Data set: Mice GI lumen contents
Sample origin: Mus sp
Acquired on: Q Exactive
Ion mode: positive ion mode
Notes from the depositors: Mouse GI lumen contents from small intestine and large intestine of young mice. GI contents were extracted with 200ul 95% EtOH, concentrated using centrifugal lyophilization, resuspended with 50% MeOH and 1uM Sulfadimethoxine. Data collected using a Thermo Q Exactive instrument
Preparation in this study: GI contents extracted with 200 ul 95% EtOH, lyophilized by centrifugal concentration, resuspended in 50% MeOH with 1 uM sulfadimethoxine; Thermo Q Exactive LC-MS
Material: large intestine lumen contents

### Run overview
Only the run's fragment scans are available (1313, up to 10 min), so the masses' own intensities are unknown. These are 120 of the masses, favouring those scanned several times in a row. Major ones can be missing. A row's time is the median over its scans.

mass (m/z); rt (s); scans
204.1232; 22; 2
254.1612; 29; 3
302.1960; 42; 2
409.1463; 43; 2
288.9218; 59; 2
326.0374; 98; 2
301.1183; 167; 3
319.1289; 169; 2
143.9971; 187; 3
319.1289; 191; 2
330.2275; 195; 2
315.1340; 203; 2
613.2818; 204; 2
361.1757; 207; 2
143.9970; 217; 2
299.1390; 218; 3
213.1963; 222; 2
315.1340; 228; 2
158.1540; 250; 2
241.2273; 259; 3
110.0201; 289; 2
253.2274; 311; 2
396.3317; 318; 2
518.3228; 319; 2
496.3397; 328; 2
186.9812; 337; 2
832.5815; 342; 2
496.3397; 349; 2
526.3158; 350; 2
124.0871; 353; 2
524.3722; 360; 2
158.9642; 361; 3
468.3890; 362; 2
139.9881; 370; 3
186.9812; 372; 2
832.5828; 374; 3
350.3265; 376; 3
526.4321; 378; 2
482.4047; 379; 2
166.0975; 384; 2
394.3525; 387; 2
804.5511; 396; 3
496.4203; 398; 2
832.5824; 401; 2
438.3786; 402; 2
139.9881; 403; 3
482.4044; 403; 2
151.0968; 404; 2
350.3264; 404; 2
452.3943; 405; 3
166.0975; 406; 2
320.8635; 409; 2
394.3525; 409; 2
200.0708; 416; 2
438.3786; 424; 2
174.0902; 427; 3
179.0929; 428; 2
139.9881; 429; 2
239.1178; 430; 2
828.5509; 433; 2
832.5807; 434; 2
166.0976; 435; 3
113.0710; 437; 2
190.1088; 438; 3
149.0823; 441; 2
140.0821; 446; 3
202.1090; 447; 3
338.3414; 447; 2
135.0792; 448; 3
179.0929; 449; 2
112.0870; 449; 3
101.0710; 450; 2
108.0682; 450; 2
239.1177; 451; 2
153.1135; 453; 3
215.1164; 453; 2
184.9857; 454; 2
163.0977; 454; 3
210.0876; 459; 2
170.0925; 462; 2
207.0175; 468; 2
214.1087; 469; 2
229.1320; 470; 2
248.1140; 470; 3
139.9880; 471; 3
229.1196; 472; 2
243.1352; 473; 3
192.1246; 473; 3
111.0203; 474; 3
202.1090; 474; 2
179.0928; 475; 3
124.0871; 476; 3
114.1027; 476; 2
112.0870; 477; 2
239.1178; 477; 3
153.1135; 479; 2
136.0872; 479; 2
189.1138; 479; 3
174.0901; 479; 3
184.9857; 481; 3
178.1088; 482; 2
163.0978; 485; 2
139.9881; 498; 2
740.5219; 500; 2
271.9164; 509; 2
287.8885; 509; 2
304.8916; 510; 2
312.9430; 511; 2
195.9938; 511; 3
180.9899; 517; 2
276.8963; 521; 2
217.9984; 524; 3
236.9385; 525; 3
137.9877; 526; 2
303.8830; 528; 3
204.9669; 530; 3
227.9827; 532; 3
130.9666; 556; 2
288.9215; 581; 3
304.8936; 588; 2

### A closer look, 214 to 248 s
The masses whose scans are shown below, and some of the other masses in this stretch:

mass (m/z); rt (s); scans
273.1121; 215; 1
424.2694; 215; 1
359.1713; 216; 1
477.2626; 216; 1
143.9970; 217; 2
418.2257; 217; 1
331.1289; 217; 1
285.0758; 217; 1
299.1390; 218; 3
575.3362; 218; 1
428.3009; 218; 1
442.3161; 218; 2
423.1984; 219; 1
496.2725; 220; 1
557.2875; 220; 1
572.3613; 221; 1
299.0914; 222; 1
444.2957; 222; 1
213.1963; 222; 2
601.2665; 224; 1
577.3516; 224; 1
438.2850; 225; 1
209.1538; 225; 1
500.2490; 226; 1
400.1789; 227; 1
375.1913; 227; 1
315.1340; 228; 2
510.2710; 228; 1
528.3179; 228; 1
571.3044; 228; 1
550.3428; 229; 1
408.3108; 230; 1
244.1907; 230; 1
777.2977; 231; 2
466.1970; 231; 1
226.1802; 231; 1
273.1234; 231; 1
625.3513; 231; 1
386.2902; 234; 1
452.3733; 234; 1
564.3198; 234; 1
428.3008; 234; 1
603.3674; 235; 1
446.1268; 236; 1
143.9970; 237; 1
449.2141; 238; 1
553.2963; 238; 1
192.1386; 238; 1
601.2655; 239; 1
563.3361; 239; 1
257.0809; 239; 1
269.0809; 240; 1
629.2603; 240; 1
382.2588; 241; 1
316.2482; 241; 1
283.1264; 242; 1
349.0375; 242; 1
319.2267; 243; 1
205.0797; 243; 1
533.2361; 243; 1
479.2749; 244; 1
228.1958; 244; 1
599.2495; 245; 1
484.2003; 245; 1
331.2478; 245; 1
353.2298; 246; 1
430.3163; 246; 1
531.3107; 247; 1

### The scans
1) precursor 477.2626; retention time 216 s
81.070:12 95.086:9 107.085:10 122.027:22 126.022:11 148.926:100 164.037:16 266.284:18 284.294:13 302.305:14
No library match. Formula: undetermined. Fragments with one fitting formula: 107.085 C8H11+, 95.086 C7H11+, 81.070 C6H9+.

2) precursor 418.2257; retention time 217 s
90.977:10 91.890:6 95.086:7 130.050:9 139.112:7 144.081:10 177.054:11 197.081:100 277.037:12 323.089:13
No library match. Tentative formulas, best first: C20H36NO6S+ 0.36. Fragments with one fitting formula: 144.081 C10H10N+, 139.112 C9H15O+, 130.050 C5H8NO3+, 95.086 C7H11+.

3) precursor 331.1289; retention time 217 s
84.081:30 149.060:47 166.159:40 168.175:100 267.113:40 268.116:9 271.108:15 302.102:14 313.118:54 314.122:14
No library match. Formula: undetermined. Neutral losses: H2O to 313.118, C2H4O2 to 271.108, CH2O2 + H2O to 267.113. Fragments with one fitting formula: 84.081 C5H10N+. Often a marker: 84.081 (lysine or pipecolate immonium); isomers are possible.

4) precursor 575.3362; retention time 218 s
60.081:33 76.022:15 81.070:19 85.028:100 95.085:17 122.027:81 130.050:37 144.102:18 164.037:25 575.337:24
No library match. Tentative formulas, best first: C28H51N2O8S+ 0.09. Fragments with one fitting formula: 144.102 C7H14NO2+, 130.050 C5H8NO3+, 95.085 C7H11+, 85.028 C4H5O2+, 81.070 C6H9+, 60.081 C3H10N+. Often a marker: 85.028 (the acylcarnitine marker); isomers are possible.

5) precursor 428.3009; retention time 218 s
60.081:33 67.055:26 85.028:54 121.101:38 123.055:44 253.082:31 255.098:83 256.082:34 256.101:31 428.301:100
CAR 16:2;O2, C23H41NO6, [M+H]+; acylcarnitine by its class-specific fragments.
Fragment ions:
  60.081 C3H10N+
  67.055 C5H7+
  85.028 C4H5O2+
  121.101 C9H13+
  428.301 precursor

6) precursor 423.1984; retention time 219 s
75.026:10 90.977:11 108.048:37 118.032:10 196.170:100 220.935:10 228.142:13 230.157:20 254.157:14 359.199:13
Tentative composition C20H32NaO8+. This ion alone may not settle the call. Some main peaks are unassigned, so the spectrum may be mixed.

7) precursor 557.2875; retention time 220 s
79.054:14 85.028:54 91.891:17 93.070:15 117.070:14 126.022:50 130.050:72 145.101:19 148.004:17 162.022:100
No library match. Formula: undetermined. Fragments with one fitting formula: 145.101 C11H13+, 130.050 C5H8NO3+, 117.070 C9H9+, 93.070 C7H9+, 85.028 C4H5O2+, 79.054 C6H7+.

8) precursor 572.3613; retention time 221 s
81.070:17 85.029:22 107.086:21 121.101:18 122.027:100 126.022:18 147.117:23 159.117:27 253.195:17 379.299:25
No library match. Tentative formulas, best first: C30H54NO7S+ 0.19. Fragments with one fitting formula: 159.117 C12H15+, 147.117 C11H15+, 121.101 C9H13+, 107.086 C8H11+, 85.029 C4H5O2+, 81.070 C6H9+.

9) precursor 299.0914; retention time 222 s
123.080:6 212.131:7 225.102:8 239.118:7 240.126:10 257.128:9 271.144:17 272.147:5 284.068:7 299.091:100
Tentative composition C17H15O5+. The call may need more than this one scan.

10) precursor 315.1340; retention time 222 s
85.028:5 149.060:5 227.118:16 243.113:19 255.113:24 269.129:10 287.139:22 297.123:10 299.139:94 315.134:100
The ion is C17H19N2O4+.
Fragment ions:
  85.028 C4H5O2+
  149.060 C9H9O2+
  227.118 C14H15N2O+ (loss of C3H4O3)
  243.113 C14H15N2O2+ (loss of C3H4O2)
  255.113 C15H15N2O2+ (loss of C2H4O2)
  269.129 C16H17N2O2+ (loss of CH2O2)
  287.139 C16H19N2O3+ (loss of CO)
  297.123 C17H17N2O3+ (loss of H2O)
  315.134 precursor

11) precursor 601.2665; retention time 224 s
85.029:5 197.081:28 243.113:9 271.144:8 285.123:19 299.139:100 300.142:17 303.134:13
Ion C33H37N4O7+, likely [M+H]+ of C33H36N4O7; structure open. Class: Tetrapyrroles and derivatives.
Fragment ions:
  85.029 C4H5O2+
  197.081 C10H13O4+
  243.113 C14H15N2O2+
  271.144 C16H19N2O2+
  285.123 C16H17N2O3+
  299.139 C17H19N2O3+
  303.134 C16H19N2O4+

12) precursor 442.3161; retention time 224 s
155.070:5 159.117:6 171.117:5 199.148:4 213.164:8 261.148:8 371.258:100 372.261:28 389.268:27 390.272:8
[M+NH4]+ of C24H40O6; a weak lead is alpha-Phocaecholic acid, CC(CC(O)C(=O)O)C1CCC2C3C(O)CC4CC(O)CCC4(C)C3CC(O)C12C or something close to it. Class: Steroids and steroid derivatives.
Candidates for C24H40O6 [M+NH4]+, with the chance of each:
  alpha-Phocaecholic acid, CC(CC(O)C(=O)O)C1CCC2C3C(O)CC4CC(O)CCC4(C)C3CC(O)C12C 0.30
  CC(CC(O)C(=O)O)C1CC(O)C2C3C(O)CC4CC(O)CCC4(C)C3CCC12C 0.11
  1b,3a,7b-Trihydroxy-5b-cholanoic acid, CC12CCC3C(C(O)CC4CC(O)CC(O)C43C)C1CCC2C(O)CCCC(=O)O 0.08
  CC(CCC(=O)O)C1CCC2C3C(O)CC4CC(O)CCC4(CO)C3CC(O)C12C 0.04
  CC(CCC(=O)O)C1(O)CCC2C3C(O)CC4CC(O)CCC4(C)C3CC(O)C21C 0.03
  not listed 0.44
Fragment ions:
  155.070 C8H11O3+
  159.117 C12H15+
  171.117 C13H15+
  199.148 C15H19+
  213.164 C16H21+
  371.258 C24H35O3+
  389.268 C24H37O4+ (loss of 2 H2O + NH3)

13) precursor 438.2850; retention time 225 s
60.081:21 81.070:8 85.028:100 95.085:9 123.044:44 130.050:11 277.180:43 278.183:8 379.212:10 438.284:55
Fragments are those of a acylcarnitine. Mass fits CAR 17:4;O2, C24H39NO6, as [M+H]+. Only the carbons, unsaturation and extra oxygens of the chain are known.
Fragment ions:
  60.081 C3H10N+
  81.070 C6H9+
  85.028 C4H5O2+
  95.085 C7H11+
  123.044 C7H7O2+
  130.050 C5H8NO3+
  277.180 C17H25O3+
  379.212 C21H31O6+ (loss of C3H9N)
  438.284 precursor

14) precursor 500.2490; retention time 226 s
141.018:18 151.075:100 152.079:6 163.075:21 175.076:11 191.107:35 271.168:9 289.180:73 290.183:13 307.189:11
Ion C24H38NO10+, likely [M+NH4]+ of C24H34O10; structure open.
Fragment ions:
  141.018 C6H5O4+
  151.075 C9H11O2+
  163.075 C10H11O2+
  175.076 C11H11O2+
  191.107 C12H15O2+
  271.168 C18H23O2+
  289.180 C18H25O3+
  307.189 C18H27O4+

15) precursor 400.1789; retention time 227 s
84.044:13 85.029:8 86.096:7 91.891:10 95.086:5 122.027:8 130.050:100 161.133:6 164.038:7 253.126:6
Tentative composition C19H30NO6S+. Class: Carboxylic acids and derivatives.
Fragment ions:
  84.044 C4H6NO+
  85.029 C4H5O2+
  86.096 C5H12N+
  95.086 C7H11+
  122.027 C3H8NO2S+
  130.050 C5H8NO3+
  161.133 C12H17+
  164.038 C5H10NO3S+
  253.126 C14H21O2S+

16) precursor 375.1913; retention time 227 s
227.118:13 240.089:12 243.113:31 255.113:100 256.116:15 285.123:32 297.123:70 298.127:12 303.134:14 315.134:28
Ion C20H27N2O5+, likely [M+H]+ of C20H26N2O5; structure open.
Fragment ions:
  227.118 C14H15N2O+
  240.089 C14H12N2O2+•
  243.113 C14H15N2O2+
  255.113 C15H15N2O2+
  285.123 C16H17N2O3+ (loss of C4H10O2)
  297.123 C17H17N2O3+
  303.134 C16H19N2O4+ (loss of C4H8O)
  315.134 C17H19N2O4+ (loss of C3H8O)

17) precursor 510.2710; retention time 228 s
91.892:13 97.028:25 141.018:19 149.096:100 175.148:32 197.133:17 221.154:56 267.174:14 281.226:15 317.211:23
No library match. Formula: undetermined. Fragments with one fitting formula: 149.096 C10H13O+, 141.018 C6H5O4+, 97.028 C5H5O2+.

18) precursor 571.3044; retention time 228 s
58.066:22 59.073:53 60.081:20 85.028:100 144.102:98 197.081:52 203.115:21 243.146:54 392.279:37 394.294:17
Tentative composition C28H47N2O8S+.
Fragment ions:
  58.066 C3H8N+
  60.081 C3H10N+
  85.028 C4H5O2+
  144.102 C7H14NO2+
  197.081 C10H13O4+
  392.279 C23H38NO4+
  394.294 C23H40NO4+

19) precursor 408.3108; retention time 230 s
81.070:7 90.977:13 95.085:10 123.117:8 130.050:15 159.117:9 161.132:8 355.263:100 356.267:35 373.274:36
[M+NH4]+ of C24H38O4; a weak lead is 7alpha-hydroxy-3-oxo-5beta-cholan-24-oate, CC(CCC(=O)O)C1CCC2C3C(O)CC4CC(=O)CCC4(C)C3CCC12C or something close to it. Class: Steroids and steroid derivatives.
Candidates for C24H38O4 [M+NH4]+, with the chance of each:
  7alpha-hydroxy-3-oxo-5beta-cholan-24-oate, CC(CCC(=O)O)C1CCC2C3C(O)CC4CC(=O)CCC4(C)C3CCC12C 0.34
  Apocholic acid, CC(CCC(=O)O)C1CCC2=C3CCC4CC(O)CCC4(C)C3CC(O)C21C 0.31
  3beta,6beta-Dihydroxychol-4-en-24-oic Acid, CC(CCC(=O)O)C1CCC2C3CC(O)C4=CC(O)CCC4(C)C3CCC12C 0.08
  not listed 0.27
Fragment ions:
  81.070 C6H9+
  95.085 C7H11+
  123.117 C9H15+
  159.117 C12H15+
  161.132 C12H17+
  355.263 C24H35O2+ (loss of 2 H2O + NH3)
  373.274 C24H37O3+ (loss of H2O + NH3)

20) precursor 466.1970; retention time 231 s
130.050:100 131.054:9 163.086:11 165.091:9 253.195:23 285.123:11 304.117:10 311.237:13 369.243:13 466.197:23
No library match. Formula: undetermined. Fragments with one fitting formula: 130.050 C5H8NO3+.

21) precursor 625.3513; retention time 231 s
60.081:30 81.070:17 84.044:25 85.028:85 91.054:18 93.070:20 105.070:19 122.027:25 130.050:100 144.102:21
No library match. Tentative formulas, best first: C32H53N2O8S+ 0.10. Fragments with one fitting formula: 144.102 C7H14NO2+, 130.050 C5H8NO3+, 105.070 C8H9+, 93.070 C7H9+, 91.054 C7H7+, 85.028 C4H5O2+, 84.044 C4H6NO+, 81.070 C6H9+, 60.081 C3H10N+. Often a marker: 91.054 (benzyl or tropylium), 85.028 (the acylcarnitine marker), 84.044 (glutamate or glutamine fragment); isomers are possible.

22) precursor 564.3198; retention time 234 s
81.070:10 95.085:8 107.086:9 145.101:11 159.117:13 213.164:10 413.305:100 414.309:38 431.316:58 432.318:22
Ion C27H50NO9S+, likely [M+NH4]+ of C27H46O9S; structure open.

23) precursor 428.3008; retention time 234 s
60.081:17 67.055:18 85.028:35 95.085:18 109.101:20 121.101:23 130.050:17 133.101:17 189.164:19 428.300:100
[M+H]+ of CAR 16:2;O2, C23H41NO6 (rule-based lipid annotation).
Fragment ions:
  60.081 C3H10N+
  67.055 C5H7+
  85.028 C4H5O2+
  95.085 C7H11+
  109.101 C8H13+
  121.101 C9H13+
  130.050 C5H8NO3+
  133.101 C10H13+
  189.164 C14H21+
  428.300 precursor

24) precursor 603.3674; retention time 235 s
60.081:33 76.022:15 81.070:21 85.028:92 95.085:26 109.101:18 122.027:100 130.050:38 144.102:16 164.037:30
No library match. Tentative formulas, best first: C30H55N2O8S+ 0.61. Under C30H55N2O8S+: assigned ions: 164.037 C5H10NO3S+, 144.102 C7H14NO2+, 130.050 C5H8NO3+, 122.027 C3H8NO2S+, 109.101 C8H13+, 95.085 C7H11+, 85.028 C4H5O2+, 81.070 C6H9+, 76.022 C2H6NS+, 60.081 C3H10N+.

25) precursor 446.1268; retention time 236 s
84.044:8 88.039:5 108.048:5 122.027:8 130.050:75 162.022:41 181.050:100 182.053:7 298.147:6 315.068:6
Tentative composition C22H24NO7S+.
Fragment ions:
  84.044 C4H6NO+
  88.039 C3H6NO2+
  108.048 C3H10NOS+
  122.027 C3H8NO2S+
  130.050 C5H8NO3+
  162.022 C5H8NO3S+
  181.050 C9H9O4+
  315.068 C17H15O4S+

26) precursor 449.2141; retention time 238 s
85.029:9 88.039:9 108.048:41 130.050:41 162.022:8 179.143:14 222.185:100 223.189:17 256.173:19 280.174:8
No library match. Tentative formulas, best first: C20H37N2O5S2+ 0.09. Fragments with one fitting formula: 130.050 C5H8NO3+, 88.039 C3H6NO2+, 85.029 C4H5O2+.

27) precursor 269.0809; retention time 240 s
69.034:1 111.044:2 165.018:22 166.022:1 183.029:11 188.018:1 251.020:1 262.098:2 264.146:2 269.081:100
Tentative composition C16H13O4+.
Fragment ions:
  69.034 C4H5O+
  111.044 C6H7O2+
  165.018 C8H5O4+
  269.081 precursor

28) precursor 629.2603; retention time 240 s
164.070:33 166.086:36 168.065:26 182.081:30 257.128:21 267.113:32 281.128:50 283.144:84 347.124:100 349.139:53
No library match. Tentative formulas, best first: C34H37N4O8+ 0.10. Fragments with one fitting formula: 168.065 C8H10NO3+.

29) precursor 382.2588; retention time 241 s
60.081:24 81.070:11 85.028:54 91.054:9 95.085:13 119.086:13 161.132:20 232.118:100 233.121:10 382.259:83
acylcarnitine; CAR 14:3;O; C21H35NO5; [M+H]+.
Fragment ions:
  60.081 C3H10N+
  81.070 C6H9+
  85.028 C4H5O2+
  91.054 C7H7+
  95.085 C7H11+
  119.086 C9H11+
  161.132 C12H17+
  232.118 C10H18NO5+
  382.259 precursor

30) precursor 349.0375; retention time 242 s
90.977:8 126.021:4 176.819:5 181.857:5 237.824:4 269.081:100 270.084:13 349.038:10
Tentative composition C16H13O7S+.
Fragment ions:
  269.081 C16H13O4+ (loss of SO3)
  349.038 precursor

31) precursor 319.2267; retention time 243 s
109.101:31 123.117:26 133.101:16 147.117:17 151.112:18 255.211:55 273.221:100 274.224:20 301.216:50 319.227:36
Ion C20H31O3+, likely [M+H]+ of C20H30O3; structure open. Class: Prenol lipids.
Candidates, with the chance of each:
  Isosteviol, CC12CCC3C(CCC4C(C)(C(=O)O)CCCC34C)(CC1=O)C2 as [M+H]+ 0.12
  Steviol, C=C1CC23CCC4C(C)(C(=O)O)CCCC4(C)C2CCC1(O)C3 as [M+H]+ 0.09
  C=C1CCC2C(C)(C(=O)O)CCCC2(C)C1CCC(=CCO)CO as [M+H-H2O]+ 0.07
  CC(C)C1=CC2(O)CCC3C(C)(C)CCCC34C(=O)OC24CC1 as [M+H]+ 0.05
  not listed 0.67
Fragment ions:
  109.101 C8H13+
  123.117 C9H15+
  133.101 C10H13+
  147.117 C11H15+
  151.112 C10H15O+
  255.211 C19H27+ (loss of CH2O2 + H2O)
  273.221 C19H29O+ (loss of CH2O2)
  301.216 C20H29O2+ (loss of H2O)
  319.227 precursor

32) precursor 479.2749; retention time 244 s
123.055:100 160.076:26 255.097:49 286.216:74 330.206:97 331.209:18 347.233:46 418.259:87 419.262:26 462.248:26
The ion is C25H39N2O7+.
Fragment ions:
  123.055 C6H7N2O+
  160.076 C10H10NO+
  255.097 C11H15N2O5+
  286.216 C19H28NO+
  330.206 C20H28NO3+
  347.233 C20H31N2O3+
  418.259 C24H36NO5+ (loss of CH3NO2)
  462.248 C25H36NO7+ (loss of NH3)

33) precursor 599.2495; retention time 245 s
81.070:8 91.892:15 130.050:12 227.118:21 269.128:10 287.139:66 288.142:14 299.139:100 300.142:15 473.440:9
Tentative composition C33H35N4O7+. Class: Tetrapyrroles and derivatives.
Fragment ions:
  81.070 C6H9+
  130.050 C5H8NO3+
  227.118 C14H15N2O+
  269.128 C16H17N2O2+
  287.139 C16H19N2O3+
  299.139 C17H19N2O3+

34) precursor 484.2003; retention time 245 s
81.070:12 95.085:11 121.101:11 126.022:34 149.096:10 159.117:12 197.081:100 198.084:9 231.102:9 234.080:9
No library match. Formula: undetermined. Fragments with one fitting formula: 159.117 C12H15+, 149.096 C10H13O+, 121.101 C9H13+, 95.085 C7H11+, 81.070 C6H9+.

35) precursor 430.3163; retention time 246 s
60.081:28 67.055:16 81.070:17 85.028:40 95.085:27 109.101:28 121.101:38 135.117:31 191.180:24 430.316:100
[M+H]+ of CAR 16:1;O2, C23H43NO6 (rule-based lipid annotation).
Fragment ions:
  60.081 C3H10N+
  67.055 C5H7+
  81.070 C6H9+
  85.028 C4H5O2+
  95.085 C7H11+
  109.101 C8H13+
  121.101 C9H13+
  135.117 C10H15+
  191.180 C14H23+
  430.316 precursor

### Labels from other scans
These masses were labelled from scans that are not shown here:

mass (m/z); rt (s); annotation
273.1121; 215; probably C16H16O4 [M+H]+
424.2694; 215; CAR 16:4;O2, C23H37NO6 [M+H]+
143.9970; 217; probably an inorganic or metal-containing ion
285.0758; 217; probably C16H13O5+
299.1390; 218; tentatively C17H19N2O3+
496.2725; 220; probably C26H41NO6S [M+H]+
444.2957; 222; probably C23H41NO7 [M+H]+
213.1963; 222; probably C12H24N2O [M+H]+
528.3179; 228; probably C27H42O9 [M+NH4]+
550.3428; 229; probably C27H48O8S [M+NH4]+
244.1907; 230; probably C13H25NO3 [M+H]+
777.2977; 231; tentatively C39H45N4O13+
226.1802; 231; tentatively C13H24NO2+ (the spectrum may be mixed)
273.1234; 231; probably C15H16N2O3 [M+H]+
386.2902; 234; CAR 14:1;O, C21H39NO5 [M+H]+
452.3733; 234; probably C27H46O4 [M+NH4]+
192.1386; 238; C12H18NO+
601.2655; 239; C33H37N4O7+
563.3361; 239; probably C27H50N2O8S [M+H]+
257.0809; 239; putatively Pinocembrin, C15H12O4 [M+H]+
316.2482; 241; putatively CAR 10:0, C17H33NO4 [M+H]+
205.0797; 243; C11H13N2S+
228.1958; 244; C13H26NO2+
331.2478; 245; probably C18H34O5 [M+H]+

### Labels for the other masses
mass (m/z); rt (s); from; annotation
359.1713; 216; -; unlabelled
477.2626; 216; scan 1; unlabelled
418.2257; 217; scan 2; unlabelled
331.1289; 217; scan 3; unlabelled
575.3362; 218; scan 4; unlabelled
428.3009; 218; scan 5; CAR 16:2;O2, C23H41NO6 [M+H]+
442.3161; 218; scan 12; tentatively alpha-Phocaecholic acid or an isomer, C24H40O6 [M+NH4]+
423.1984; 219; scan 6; tentatively C20H32NaO8+ (the spectrum may be mixed)
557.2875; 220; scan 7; unlabelled
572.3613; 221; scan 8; unlabelled
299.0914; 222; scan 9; tentatively C17H15O5+
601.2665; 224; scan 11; probably C33H36N4O7 [M+H]+
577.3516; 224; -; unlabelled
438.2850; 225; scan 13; CAR 17:4;O2, C24H39NO6 [M+H]+
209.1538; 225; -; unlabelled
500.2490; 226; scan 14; probably C24H34O10 [M+NH4]+
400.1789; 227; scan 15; tentatively C19H30NO6S+
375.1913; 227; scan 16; probably C20H26N2O5 [M+H]+
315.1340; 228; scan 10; C17H19N2O4+
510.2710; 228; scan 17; unlabelled
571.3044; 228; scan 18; tentatively C28H47N2O8S+
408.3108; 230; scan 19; tentatively 7alpha-hydroxy-3-oxo-5beta-cholan-24-oate or an isomer, C24H38O4 [M+NH4]+
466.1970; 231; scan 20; unlabelled
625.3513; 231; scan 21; unlabelled
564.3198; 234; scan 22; probably C27H46O9S [M+NH4]+
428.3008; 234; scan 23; CAR 16:2;O2, C23H41NO6 [M+H]+
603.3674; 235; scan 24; unlabelled
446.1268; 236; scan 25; tentatively C22H24NO7S+
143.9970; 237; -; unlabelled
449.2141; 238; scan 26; unlabelled
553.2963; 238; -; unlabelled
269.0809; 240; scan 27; tentatively C16H13O4+
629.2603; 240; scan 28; unlabelled
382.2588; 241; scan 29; CAR 14:3;O, C21H35NO5 [M+H]+
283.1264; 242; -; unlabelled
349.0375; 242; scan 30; tentatively C16H13O7S+
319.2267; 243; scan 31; probably C20H30O3 [M+H]+
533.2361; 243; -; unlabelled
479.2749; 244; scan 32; C25H39N2O7+
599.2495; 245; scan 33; tentatively C33H35N4O7+
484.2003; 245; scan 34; unlabelled
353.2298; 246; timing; probably [M+Na]+ of the molecule that gives 331.2478 (C18H34O5)
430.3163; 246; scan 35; CAR 16:1;O2, C23H43NO6 [M+H]+
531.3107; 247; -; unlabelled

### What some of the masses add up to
- At 245 s, 2 masses probably come from one molecule, C18H34O5: 331.2478 [M+H]+ and 353.2298 [M+Na]+.